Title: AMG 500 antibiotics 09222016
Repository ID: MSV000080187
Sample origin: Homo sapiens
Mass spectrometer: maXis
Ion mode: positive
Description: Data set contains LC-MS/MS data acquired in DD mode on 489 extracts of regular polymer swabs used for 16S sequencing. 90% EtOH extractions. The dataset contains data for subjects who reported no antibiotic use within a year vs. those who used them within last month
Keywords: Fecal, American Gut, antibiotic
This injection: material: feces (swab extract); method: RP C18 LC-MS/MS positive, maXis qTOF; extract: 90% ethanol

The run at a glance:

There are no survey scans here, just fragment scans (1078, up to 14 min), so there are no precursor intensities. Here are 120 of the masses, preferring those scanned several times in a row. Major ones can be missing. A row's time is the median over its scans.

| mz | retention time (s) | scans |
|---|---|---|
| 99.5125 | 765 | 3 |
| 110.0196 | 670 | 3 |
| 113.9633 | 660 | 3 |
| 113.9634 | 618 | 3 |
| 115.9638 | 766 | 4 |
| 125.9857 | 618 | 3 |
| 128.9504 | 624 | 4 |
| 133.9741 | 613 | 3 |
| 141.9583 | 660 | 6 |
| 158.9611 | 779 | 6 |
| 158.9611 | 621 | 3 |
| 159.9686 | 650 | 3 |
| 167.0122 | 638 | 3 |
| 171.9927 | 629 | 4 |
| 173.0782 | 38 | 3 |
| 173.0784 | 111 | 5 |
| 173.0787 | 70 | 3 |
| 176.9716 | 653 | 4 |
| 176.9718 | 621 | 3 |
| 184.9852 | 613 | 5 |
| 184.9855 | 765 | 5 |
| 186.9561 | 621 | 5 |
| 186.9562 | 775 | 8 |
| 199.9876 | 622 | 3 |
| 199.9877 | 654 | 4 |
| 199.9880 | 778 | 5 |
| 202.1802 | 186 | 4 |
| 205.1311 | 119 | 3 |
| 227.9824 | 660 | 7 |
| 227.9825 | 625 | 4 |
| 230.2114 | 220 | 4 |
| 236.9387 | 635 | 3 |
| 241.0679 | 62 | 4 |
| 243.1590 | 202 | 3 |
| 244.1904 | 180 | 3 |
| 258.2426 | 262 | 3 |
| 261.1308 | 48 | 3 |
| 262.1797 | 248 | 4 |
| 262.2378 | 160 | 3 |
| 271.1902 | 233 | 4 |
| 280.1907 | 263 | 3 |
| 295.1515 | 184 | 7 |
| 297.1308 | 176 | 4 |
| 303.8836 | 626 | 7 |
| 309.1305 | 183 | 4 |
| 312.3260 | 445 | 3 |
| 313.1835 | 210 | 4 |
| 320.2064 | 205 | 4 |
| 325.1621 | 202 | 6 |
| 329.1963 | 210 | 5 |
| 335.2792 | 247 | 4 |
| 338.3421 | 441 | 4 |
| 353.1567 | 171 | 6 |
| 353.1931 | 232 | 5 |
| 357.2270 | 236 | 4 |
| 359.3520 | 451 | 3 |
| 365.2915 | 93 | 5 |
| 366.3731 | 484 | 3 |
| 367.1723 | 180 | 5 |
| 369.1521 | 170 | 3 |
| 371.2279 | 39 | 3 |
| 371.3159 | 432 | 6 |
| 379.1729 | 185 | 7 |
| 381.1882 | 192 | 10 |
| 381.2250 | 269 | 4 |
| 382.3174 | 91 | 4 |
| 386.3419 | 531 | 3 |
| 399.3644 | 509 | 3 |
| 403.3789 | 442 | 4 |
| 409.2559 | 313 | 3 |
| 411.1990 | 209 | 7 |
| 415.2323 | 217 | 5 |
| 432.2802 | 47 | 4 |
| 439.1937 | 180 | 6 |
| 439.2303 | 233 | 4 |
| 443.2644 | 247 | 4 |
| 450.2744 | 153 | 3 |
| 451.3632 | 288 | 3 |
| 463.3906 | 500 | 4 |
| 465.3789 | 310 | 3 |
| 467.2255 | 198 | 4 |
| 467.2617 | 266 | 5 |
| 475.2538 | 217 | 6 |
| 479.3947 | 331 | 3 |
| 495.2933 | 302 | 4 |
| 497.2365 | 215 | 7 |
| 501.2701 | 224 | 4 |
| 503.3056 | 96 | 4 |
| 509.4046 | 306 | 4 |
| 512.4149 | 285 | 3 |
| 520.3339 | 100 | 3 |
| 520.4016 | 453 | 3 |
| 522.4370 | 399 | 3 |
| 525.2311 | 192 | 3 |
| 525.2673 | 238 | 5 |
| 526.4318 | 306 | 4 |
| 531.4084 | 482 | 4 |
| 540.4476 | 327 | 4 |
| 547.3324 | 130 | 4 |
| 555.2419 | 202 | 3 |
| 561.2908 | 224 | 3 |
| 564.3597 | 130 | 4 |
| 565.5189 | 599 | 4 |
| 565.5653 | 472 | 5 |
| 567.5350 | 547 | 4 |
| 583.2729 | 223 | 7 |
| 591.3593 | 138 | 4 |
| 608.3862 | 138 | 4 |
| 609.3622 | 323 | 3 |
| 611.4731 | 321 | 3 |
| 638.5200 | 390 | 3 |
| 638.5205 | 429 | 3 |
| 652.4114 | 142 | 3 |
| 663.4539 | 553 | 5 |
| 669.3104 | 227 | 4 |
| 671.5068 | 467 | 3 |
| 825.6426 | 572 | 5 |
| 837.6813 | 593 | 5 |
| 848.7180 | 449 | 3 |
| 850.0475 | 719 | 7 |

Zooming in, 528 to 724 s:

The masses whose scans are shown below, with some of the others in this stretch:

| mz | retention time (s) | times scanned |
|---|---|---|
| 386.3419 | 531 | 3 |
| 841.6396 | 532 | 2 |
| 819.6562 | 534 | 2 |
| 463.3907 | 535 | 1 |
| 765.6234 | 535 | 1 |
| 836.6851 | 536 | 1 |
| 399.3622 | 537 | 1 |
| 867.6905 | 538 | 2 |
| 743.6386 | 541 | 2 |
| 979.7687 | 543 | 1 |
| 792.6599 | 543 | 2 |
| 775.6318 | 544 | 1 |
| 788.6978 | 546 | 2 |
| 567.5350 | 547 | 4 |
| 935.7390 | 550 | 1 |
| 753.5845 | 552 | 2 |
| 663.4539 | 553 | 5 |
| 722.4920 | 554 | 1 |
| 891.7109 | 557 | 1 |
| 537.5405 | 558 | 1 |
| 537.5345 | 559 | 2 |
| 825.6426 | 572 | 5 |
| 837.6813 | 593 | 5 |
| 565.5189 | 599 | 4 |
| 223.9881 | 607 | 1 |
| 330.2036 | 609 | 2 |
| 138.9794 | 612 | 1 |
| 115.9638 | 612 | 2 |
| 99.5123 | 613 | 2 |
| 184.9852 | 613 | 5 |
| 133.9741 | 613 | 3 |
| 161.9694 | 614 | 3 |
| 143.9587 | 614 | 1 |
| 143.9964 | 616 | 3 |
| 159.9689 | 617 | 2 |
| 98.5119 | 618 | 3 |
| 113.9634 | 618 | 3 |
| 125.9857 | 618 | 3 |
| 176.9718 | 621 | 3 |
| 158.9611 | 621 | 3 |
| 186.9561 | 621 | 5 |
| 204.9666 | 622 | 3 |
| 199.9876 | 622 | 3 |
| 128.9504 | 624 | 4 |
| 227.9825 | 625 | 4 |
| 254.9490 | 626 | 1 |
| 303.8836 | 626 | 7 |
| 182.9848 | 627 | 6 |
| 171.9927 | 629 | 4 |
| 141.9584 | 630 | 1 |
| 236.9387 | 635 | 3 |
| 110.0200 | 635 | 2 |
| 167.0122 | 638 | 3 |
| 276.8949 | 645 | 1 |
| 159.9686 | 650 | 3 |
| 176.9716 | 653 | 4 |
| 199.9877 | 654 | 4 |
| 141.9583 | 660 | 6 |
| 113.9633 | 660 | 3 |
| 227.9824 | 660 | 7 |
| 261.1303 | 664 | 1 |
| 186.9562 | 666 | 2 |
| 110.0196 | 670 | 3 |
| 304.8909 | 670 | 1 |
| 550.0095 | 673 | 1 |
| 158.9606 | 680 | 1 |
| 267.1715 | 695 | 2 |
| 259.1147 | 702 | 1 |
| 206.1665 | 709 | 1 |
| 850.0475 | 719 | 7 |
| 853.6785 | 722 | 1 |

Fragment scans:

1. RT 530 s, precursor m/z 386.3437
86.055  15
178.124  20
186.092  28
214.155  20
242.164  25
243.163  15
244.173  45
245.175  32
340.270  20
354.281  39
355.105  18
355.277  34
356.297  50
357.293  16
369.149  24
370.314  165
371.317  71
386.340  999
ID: Best ion formula, uncertain: C26H44NO+. This scan alone may not settle the call.

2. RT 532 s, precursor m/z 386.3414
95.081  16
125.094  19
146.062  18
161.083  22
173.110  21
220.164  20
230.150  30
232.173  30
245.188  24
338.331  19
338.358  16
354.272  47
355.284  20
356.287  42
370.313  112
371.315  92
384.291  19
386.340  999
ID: Best ion formula, uncertain: C26H44NO+. This scan alone may not settle the call.

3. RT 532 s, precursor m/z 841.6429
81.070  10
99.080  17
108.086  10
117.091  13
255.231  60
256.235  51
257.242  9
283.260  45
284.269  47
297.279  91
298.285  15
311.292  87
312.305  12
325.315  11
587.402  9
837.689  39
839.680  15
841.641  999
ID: Small ions: 117.091 C6H13O2+, 81.070 C6H9+.

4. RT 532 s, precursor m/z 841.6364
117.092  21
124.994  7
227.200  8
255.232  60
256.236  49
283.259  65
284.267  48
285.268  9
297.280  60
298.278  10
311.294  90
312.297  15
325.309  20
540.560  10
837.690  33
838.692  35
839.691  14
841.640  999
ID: Small ions: 117.092 C6H13O2+.

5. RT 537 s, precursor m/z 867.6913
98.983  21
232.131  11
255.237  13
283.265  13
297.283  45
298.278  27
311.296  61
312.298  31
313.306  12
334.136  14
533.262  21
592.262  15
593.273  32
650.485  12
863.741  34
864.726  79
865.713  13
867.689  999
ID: No confident match or formula.

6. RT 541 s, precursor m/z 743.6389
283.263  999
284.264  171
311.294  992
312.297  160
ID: Best ion formula, uncertain: C44H87O8+.
Peak assignments: 283.263 C18H35O2+; 311.294 C20H39O2+
Structure candidates for C44H86O8 [M+H]+, most likely first: CCCCCCCCCCCCCCCCCC(=O)OCCOCCOCCOCCOCCOC(=O)CCCCCCCCCCCCCCC, p=0.45; other, p=0.55

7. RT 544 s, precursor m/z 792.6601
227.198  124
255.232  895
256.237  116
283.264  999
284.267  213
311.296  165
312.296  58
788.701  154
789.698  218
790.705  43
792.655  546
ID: Ion C44H90NO10+, likely [M+NH4]+ of C44H86O10; structure open. Likely class: Glycerolipids.
Peak assignments: 255.232 C16H31O2+; 283.264 C18H35O2+; 311.296 C20H39O2+; 792.655 C44H90NO10+ (precursor)
Structure candidates for C44H86O10 [M+NH4]+, most likely first: CCCCCCCCCCCCCCCCCC(=O)OCCOCCOCCOCCOCCOCCOCCOC(=O)CCCCCCCCCCC, p=0.57; other, p=0.43

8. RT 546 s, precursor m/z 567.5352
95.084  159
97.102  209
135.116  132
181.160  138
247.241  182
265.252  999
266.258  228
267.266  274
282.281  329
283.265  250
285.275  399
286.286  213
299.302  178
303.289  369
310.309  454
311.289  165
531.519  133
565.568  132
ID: Best ion formula, uncertain: C36H71O4+. Likely class: Fatty Acyls.
Peak assignments: 97.102 C7H13+; 135.116 C10H15+; 247.241 C18H31+; 265.252 C18H33O+; 267.266 C18H35O+; 283.265 C18H35O2+; 303.289 C18H39O3+

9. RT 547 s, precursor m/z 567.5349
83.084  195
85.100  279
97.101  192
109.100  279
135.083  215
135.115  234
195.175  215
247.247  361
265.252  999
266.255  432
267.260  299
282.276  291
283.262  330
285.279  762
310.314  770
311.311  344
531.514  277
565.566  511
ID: Best ion formula, uncertain: C36H71O4+. Some main peaks are unassigned, so the spectrum may be mixed.

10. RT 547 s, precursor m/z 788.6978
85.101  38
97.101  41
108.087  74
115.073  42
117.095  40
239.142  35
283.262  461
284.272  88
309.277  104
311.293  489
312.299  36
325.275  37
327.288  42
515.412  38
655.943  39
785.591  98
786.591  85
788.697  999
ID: Small ions: 97.101 C7H13+, 85.101 C6H13+.

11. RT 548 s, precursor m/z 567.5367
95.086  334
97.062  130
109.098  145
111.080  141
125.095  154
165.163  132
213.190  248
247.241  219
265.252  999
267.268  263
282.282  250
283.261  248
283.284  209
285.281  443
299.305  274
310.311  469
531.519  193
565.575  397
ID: Best ion formula, uncertain: C36H71O4+.

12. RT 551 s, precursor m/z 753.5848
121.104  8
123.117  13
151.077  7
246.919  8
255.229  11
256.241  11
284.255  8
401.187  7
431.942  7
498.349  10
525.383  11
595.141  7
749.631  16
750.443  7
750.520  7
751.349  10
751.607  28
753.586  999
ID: Best ion formula, uncertain: C44H81O9+. This scan alone may not settle the call.

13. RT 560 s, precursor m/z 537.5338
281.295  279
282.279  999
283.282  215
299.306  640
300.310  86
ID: Ranked ion formulas (unconfirmed): C34H69N2O2+, score 0.31.

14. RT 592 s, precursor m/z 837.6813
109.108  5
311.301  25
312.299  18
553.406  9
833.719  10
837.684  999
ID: Best ion formula, uncertain: C48H94NaO9+. This ion alone may not settle the call.

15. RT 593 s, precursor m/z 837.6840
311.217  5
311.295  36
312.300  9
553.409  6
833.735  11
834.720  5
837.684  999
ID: Best ion formula, uncertain: C48H94NaO9+.
Peak assignments: 311.295 C20H39O2+; 553.409 C30H58NaO7+; 837.684 C48H94NaO9+ (precursor)
Structure candidates for C48H94O9 [M+Na]+, most likely first: CCCCCCCCCCCCCCCCCC(=O)OCCOCCOCCOCCOCCOCCOC(=O)CCCCCCCCCCCCCCCCC, p=0.48; other, p=0.52

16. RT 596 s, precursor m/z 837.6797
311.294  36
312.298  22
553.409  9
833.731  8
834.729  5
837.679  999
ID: Best ion formula, uncertain: C48H94NaO9+.
Peak assignments: 311.294 C20H39O2+; 553.409 C30H58NaO7+; 837.679 C48H94NaO9+ (precursor)
Structure candidates for C48H94O9 [M+Na]+, most likely first: CCCCCCCCCCCCCCCCCC(=O)OCCOCCOCCOCCOCCOCCOC(=O)CCCCCCCCCCCCCCCCC, p=0.48; other, p=0.52

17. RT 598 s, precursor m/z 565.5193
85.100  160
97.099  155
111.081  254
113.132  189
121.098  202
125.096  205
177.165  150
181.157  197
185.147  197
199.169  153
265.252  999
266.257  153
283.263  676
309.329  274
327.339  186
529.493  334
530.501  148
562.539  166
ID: Composition C36H69O4+; not identified further. This scan alone may not settle the call.

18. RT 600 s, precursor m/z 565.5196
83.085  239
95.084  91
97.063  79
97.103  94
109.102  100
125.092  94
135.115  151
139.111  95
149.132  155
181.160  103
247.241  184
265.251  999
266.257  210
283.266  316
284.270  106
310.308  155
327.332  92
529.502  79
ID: Composition C36H69O4+; not identified further. Likely class: Fatty Acyls. This scan alone may not settle the call.
Peak assignments: 83.085 C6H11+; 109.102 C8H13+; 139.111 C9H15O+; 149.132 C11H17+; 247.241 C18H31+; 265.251 C18H33O+

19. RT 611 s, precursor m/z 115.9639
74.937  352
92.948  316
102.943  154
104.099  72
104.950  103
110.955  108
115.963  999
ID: Likely inorganic or metal-containing ion.

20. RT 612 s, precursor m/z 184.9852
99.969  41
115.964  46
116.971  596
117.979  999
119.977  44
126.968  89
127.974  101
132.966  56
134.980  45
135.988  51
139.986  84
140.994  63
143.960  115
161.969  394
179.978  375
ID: Likely inorganic or metal-containing ion.

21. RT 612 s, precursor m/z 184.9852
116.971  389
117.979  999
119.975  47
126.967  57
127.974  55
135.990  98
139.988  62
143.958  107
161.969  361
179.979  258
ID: Likely inorganic or metal-containing ion.

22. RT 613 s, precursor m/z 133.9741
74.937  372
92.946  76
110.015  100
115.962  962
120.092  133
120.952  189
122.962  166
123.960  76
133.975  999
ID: Likely inorganic or metal-containing ion.

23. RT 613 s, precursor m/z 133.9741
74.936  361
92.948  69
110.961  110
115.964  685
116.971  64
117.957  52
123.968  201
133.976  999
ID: Likely inorganic or metal-containing ion.

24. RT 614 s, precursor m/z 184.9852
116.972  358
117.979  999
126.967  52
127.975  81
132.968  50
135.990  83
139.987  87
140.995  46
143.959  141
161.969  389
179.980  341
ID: Likely inorganic or metal-containing ion.

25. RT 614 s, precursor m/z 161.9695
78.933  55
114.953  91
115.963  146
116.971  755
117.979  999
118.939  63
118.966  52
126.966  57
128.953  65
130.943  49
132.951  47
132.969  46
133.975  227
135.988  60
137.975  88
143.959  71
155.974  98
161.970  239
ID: Likely inorganic or metal-containing ion.

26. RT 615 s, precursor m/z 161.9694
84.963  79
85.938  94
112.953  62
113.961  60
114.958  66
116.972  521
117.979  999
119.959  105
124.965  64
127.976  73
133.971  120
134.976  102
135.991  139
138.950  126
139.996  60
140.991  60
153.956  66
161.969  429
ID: Likely inorganic or metal-containing ion.

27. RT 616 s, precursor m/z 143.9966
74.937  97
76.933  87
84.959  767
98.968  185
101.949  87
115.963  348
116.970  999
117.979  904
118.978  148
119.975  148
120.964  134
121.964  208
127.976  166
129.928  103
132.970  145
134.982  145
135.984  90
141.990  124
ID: Likely inorganic or metal-containing ion.

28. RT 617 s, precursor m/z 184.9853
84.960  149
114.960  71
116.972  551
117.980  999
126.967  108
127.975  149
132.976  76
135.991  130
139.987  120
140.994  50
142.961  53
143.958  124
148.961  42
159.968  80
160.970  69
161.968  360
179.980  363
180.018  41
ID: Likely inorganic or metal-containing ion.

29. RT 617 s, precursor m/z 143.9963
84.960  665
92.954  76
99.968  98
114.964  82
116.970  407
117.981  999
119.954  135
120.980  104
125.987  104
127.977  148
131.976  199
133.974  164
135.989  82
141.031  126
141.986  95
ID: Likely inorganic or metal-containing ion.

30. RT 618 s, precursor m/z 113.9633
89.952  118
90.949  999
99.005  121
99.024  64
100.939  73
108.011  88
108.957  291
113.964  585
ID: Likely inorganic or metal-containing ion.

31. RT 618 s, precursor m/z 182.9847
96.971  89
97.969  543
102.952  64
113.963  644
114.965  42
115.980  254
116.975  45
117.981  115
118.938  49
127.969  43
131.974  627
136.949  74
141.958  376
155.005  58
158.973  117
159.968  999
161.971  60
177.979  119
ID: Likely inorganic or metal-containing ion.

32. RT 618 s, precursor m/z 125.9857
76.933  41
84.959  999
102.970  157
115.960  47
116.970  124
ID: Likely inorganic or metal-containing ion. This scan alone may not settle the call.

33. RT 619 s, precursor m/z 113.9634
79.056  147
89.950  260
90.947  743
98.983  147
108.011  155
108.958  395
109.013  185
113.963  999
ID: Probably not a sample metabolite as such: iron adduct ion, FeC2H4NO+. This scan alone may not settle the call.

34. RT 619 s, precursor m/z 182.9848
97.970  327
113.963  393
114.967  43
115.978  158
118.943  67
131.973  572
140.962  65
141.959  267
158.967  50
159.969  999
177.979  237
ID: Likely inorganic or metal-containing ion.

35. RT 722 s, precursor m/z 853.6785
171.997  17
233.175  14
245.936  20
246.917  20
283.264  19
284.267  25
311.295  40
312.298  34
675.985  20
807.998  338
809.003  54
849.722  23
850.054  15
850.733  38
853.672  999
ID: Best ion formula, uncertain: C48H94NaO10+. This ion alone may not settle the call.

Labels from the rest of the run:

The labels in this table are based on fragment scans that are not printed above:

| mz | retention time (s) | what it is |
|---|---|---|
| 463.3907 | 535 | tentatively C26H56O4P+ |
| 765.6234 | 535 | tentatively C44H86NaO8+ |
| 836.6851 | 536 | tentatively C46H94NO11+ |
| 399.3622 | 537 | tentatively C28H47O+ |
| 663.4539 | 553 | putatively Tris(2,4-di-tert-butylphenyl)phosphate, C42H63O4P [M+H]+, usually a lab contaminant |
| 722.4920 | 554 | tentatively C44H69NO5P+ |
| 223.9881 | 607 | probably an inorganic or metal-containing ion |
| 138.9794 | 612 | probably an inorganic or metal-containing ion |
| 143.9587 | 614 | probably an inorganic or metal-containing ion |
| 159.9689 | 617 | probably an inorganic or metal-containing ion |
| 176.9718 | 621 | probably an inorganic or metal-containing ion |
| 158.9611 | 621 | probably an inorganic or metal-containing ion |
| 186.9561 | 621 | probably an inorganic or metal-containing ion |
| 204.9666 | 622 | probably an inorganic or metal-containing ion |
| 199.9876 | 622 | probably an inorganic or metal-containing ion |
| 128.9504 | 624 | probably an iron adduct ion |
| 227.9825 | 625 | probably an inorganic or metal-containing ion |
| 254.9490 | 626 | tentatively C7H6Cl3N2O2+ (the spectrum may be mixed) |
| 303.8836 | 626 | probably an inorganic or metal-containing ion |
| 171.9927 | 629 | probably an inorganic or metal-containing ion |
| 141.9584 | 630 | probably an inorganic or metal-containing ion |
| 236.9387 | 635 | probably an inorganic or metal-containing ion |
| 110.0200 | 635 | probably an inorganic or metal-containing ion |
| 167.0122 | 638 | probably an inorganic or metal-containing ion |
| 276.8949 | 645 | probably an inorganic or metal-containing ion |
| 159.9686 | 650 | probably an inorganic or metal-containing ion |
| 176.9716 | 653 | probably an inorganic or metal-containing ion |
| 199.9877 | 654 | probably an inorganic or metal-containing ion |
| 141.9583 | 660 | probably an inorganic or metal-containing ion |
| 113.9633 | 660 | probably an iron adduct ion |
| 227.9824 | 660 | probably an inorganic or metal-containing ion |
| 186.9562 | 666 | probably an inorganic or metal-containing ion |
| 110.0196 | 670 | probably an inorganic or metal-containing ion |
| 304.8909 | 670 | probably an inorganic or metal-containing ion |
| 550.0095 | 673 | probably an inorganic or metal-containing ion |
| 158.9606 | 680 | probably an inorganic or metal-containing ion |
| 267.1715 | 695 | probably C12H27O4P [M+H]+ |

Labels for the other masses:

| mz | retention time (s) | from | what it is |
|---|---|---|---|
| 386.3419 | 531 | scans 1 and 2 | tentatively C26H44NO+ |
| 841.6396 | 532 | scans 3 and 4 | not assigned |
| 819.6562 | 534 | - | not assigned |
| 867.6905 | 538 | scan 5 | not assigned |
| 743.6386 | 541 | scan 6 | tentatively C44H87O8+ |
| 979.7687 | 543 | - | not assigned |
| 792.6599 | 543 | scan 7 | probably C44H86O10 [M+NH4]+ |
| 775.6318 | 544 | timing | probably [M+H]+ of the molecule that gives 792.6599 (C44H86O10) |
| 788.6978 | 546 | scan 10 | not assigned |
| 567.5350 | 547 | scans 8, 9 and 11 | tentatively C36H71O4+ |
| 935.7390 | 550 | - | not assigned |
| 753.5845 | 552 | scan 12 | tentatively C44H81O9+ |
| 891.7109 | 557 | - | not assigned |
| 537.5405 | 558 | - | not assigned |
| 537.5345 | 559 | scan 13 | not assigned |
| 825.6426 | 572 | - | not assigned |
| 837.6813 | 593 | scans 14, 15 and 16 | tentatively C48H94NaO9+ |
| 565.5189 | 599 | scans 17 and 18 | probably C36H69O4+ |
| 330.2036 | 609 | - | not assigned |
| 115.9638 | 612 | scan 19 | probably an inorganic or metal-containing ion |
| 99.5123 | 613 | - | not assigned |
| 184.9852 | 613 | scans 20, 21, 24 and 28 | probably an inorganic or metal-containing ion |
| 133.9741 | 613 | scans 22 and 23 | probably an inorganic or metal-containing ion |
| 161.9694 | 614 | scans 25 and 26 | probably an inorganic or metal-containing ion |
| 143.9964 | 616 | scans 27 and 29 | probably an inorganic or metal-containing ion |
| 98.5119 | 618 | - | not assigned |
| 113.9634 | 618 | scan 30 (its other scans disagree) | probably an inorganic or metal-containing ion |
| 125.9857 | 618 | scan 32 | probably an inorganic or metal-containing ion |
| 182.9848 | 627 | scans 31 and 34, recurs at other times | probably an inorganic or metal-containing ion (perhaps background, or a peak's tail) |
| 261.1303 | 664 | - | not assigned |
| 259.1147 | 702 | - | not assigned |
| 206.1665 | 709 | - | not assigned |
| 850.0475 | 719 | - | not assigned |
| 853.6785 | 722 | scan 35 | tentatively C48H94NaO10+ |

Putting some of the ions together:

- At 543 s, 2 masses probably come from one molecule, C44H86O10: 792.6599 [M+NH4]+ and 775.6318 [M+H]+.